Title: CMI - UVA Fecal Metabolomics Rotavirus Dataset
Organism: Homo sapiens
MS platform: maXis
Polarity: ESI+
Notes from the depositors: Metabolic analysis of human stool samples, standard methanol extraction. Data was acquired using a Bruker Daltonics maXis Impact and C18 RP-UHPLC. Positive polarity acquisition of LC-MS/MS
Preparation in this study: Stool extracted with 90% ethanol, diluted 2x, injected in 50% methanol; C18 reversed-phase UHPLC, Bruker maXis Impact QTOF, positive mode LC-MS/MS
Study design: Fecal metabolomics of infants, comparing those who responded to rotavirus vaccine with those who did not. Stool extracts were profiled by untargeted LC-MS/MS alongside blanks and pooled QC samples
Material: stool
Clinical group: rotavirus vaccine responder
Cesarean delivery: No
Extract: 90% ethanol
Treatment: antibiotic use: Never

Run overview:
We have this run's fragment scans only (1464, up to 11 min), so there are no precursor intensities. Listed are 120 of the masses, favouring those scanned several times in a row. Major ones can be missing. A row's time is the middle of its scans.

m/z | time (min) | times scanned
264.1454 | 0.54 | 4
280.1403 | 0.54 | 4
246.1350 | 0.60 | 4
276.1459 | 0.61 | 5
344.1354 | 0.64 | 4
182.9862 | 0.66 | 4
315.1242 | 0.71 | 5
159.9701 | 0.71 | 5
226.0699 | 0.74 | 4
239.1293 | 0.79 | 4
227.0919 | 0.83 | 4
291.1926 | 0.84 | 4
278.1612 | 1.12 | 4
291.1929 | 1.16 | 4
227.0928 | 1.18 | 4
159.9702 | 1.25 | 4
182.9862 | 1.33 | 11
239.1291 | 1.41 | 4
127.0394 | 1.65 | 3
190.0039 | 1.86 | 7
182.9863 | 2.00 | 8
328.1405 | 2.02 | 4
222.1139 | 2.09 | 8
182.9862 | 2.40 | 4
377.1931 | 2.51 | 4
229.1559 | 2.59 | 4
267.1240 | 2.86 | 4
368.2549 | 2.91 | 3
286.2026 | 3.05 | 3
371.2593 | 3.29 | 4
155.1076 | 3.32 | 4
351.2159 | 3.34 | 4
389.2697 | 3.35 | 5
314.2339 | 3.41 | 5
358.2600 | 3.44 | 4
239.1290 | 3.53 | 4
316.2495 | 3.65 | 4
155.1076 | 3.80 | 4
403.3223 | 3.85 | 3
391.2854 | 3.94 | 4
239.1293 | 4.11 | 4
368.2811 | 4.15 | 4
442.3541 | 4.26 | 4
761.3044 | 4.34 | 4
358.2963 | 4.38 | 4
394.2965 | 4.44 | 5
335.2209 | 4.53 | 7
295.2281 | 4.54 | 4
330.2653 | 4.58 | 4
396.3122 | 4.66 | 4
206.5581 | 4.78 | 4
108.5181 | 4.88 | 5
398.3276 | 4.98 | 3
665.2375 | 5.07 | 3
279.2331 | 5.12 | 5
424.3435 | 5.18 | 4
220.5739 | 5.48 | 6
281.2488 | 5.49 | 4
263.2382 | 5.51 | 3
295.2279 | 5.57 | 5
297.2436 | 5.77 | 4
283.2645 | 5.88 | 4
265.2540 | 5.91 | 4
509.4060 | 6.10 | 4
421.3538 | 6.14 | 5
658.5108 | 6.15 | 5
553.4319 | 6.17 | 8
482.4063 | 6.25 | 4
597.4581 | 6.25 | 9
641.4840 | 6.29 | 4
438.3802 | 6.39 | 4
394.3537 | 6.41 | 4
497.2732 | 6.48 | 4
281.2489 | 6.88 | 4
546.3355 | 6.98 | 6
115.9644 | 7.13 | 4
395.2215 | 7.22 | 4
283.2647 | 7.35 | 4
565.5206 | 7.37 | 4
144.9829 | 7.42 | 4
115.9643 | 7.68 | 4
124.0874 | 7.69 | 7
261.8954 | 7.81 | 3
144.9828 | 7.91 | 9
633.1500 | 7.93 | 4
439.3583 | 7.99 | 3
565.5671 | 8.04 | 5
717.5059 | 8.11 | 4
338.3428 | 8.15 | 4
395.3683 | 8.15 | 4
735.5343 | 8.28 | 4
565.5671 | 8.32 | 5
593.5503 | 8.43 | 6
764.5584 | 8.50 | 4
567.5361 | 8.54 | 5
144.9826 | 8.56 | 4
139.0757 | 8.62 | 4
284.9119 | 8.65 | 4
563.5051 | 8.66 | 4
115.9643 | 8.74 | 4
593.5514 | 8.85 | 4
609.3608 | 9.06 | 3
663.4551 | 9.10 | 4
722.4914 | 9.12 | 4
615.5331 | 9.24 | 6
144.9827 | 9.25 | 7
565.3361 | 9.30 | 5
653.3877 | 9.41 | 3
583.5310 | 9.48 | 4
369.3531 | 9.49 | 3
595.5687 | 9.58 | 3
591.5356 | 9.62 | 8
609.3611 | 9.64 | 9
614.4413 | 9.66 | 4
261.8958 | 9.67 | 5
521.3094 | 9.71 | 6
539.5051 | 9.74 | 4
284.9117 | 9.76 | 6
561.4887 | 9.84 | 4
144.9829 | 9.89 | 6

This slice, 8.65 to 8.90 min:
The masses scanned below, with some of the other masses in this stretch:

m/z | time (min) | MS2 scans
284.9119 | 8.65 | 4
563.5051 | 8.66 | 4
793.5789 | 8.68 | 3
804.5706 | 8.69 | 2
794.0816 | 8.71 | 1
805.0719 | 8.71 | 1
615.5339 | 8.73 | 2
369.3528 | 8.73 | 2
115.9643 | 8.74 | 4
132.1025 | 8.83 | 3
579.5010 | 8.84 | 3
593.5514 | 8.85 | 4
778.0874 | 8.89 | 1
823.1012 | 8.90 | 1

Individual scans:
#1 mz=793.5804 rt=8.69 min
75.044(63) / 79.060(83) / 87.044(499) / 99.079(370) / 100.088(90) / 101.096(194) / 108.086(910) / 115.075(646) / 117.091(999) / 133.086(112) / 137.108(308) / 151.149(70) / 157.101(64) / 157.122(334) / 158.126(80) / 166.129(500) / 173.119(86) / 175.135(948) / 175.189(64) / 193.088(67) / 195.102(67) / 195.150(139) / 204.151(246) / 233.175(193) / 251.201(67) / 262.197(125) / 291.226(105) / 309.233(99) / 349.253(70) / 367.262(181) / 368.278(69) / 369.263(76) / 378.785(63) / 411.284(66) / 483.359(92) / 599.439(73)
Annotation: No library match. No confident formula. By mass alone: 173.119 C9H17O3+, 151.149 C11H19+, 137.108 C8H13N2+, 87.044 C4H7O2+.

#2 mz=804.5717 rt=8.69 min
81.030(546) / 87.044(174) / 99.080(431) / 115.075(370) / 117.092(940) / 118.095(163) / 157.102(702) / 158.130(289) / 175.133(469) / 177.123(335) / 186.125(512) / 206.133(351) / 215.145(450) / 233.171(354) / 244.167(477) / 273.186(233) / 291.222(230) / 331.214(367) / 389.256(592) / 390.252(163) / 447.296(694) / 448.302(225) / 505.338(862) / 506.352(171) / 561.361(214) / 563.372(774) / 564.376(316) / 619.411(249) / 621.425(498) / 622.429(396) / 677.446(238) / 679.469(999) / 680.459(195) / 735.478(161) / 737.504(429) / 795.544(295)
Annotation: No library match. No confident formula. By mass alone: 158.130 C7H16N3O+, 157.102 C12H13+, 117.092 C6H13O2+, 87.044 C4H7O2+.

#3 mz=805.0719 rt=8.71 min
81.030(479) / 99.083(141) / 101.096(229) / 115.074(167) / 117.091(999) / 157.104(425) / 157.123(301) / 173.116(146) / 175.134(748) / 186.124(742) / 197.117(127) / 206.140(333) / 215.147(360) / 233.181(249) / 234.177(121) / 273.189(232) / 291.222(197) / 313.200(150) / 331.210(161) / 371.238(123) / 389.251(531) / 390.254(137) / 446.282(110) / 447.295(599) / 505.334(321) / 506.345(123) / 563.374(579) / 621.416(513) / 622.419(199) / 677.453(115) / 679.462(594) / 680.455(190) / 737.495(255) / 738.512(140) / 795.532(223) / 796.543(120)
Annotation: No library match. No confident formula. By mass alone: 157.123 C9H17O2+, 117.091 C6H13O2+.

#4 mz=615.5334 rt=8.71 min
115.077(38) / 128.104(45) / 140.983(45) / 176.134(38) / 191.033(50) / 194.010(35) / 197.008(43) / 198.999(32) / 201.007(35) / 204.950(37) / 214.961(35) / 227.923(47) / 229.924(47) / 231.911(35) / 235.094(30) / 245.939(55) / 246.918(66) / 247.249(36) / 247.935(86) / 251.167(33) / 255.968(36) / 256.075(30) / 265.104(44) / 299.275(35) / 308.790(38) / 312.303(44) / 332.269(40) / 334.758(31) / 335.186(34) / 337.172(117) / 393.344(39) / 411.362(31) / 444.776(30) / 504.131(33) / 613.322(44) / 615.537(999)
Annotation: Tentative composition C38H72NaO4+. This ion alone may not settle the call.

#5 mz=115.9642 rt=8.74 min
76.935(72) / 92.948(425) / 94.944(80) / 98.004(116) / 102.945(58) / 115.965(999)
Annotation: Likely inorganic or metal-containing ion. Estimated probability 0.65.

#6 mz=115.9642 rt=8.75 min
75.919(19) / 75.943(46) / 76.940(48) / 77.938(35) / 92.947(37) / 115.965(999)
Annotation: Likely inorganic or metal-containing ion. Estimated probability 0.65.

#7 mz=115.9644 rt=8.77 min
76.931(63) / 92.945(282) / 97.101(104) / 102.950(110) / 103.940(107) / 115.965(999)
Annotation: Likely inorganic or metal-containing ion. Estimated probability 0.65.

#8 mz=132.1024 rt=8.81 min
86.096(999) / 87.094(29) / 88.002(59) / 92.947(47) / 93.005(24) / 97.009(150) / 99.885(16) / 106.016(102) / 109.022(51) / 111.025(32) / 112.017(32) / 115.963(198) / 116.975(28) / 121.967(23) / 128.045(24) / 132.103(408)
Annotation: Tentatively Leucine, CC(C)CC(N)C(=O)O or a related isomer (C6H13NO2, [M+H]+). Estimated probability 0.51. Class: Carboxylic acids and derivatives.
Fragment ions: 132.103 C6H14NO2+ precursor; 86.096 C5H12N+ (loss of CH2O2)

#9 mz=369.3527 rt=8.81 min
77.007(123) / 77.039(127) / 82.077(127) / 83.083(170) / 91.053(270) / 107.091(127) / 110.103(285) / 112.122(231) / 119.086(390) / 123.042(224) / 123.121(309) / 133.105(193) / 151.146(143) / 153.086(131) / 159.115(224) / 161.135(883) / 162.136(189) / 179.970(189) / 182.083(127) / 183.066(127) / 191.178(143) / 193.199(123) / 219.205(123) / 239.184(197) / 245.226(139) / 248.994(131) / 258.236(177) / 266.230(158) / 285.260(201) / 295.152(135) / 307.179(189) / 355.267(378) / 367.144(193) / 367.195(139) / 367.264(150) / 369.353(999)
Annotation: Tentative composition C27H45+. A better scan would help confirm this. Much of the strong signal is not assigned to this ion.

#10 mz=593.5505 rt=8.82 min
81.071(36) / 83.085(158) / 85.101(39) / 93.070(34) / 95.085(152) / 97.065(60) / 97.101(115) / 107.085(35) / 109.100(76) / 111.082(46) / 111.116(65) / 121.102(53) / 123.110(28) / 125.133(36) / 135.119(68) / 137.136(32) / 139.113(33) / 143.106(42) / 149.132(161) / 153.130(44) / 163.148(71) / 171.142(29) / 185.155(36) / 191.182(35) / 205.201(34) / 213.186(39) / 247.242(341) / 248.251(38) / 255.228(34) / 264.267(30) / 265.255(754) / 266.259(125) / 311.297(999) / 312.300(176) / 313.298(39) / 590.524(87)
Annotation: Ion formula C38H73O4+; adduct and structure open. Estimated probability 0.99. Class: Fatty Acyls.
Fragment ions: 265.255 C18H33O+; 247.242 C18H31+; 163.148 C12H19+; 149.132 C11H17+; 121.102 C9H13+; 111.082 C7H11O+; 97.101 C7H13+; 97.065 C6H9O+; 95.085 C7H11+

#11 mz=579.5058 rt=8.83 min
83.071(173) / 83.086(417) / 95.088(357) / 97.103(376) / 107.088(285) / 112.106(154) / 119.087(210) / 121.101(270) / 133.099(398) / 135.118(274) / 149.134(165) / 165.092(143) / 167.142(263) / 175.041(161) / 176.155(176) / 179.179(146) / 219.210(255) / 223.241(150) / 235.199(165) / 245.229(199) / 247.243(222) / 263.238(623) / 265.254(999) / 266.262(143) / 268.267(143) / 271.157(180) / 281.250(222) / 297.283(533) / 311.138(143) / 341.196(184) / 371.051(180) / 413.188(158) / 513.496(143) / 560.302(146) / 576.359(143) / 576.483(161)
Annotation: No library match. No confident formula. By mass alone: 83.086 C6H11+.

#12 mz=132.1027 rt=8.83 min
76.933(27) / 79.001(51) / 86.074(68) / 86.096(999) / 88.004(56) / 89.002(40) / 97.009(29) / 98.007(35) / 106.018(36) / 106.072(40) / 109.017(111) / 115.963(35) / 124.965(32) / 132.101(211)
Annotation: Tentatively Leucine, CC(C)CC(N)C(=O)O or a related isomer (C6H13NO2, [M+H]+). Estimated probability 0.51. Class: Carboxylic acids and derivatives.
Fragment ions: 132.101 C6H14NO2+ precursor; 86.096 C5H12N+ (loss of CH2O2)

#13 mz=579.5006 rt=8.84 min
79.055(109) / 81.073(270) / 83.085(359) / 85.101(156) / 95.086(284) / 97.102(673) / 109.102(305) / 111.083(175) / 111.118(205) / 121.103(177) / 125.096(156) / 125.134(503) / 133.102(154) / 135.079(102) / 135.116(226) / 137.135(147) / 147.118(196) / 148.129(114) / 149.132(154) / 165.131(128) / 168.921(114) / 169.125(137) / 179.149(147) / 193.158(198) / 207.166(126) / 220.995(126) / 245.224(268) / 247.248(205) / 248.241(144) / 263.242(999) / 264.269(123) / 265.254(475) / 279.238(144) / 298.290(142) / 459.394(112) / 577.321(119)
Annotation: Tentative composition C36H67O5+.

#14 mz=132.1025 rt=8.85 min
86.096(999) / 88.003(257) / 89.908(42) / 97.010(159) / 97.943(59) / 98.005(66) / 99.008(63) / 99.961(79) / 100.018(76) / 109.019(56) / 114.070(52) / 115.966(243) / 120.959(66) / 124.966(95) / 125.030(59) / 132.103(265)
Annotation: Tentatively Leucine, CC(C)CC(N)C(=O)O or a related isomer (C6H13NO2, [M+H]+). Estimated probability 0.55. Class: Carboxylic acids and derivatives. A better scan would help confirm this.
Fragment ions: 132.103 C6H14NO2+ precursor; 86.096 C5H12N+ (loss of CH2O2)

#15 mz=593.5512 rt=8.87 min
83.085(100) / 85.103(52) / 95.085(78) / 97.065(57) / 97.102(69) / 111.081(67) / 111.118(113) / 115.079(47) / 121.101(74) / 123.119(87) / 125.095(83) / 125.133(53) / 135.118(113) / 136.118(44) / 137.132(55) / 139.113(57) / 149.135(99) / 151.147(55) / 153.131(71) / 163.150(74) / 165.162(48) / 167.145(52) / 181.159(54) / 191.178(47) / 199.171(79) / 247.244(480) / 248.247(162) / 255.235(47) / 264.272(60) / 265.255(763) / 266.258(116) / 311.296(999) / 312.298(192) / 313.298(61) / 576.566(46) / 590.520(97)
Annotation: Ion formula C38H73O4+; adduct and structure open. Estimated probability 0.96. Class: Fatty Acyls. A better scan would help confirm this.
Fragment ions: 311.296 C20H39O2+; 247.244 C18H31+; 199.171 C12H23O2+; 181.159 C12H21O+; 139.113 C9H15O+; 125.133 C9H17+; 121.101 C9H13+; 111.118 C8H15+; 111.081 C7H11O+; 97.102 C7H13+; 97.065 C6H9O+; 95.085 C7H11+; 83.085 C6H11+

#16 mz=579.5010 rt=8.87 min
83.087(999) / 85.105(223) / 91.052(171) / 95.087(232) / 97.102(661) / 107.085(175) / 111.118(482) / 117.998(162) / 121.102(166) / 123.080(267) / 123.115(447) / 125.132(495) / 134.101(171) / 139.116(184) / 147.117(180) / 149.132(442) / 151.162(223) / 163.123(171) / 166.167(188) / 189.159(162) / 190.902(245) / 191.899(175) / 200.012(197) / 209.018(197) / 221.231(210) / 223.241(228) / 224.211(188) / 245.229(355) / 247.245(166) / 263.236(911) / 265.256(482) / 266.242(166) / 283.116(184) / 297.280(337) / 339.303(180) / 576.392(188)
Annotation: Tentative composition C36H67O5+.

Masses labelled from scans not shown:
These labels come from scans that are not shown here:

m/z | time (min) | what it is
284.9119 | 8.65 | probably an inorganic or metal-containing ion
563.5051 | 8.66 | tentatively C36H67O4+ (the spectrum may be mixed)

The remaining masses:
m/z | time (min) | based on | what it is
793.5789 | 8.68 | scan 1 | unlabelled
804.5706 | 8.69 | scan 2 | unlabelled
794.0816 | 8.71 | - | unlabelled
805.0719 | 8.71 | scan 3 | unlabelled
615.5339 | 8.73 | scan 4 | tentatively C38H72NaO4+
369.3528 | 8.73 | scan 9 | tentatively C27H45+ (the spectrum may be mixed)
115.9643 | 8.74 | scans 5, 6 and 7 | probably an inorganic or metal-containing ion
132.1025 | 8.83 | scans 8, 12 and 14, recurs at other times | tentatively Leucine or an isomer, C6H13NO2 [M+H]+ (perhaps background, or a peak's tail)
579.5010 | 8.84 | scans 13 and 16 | tentatively C36H67O5+
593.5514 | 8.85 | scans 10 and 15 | C38H73O4+
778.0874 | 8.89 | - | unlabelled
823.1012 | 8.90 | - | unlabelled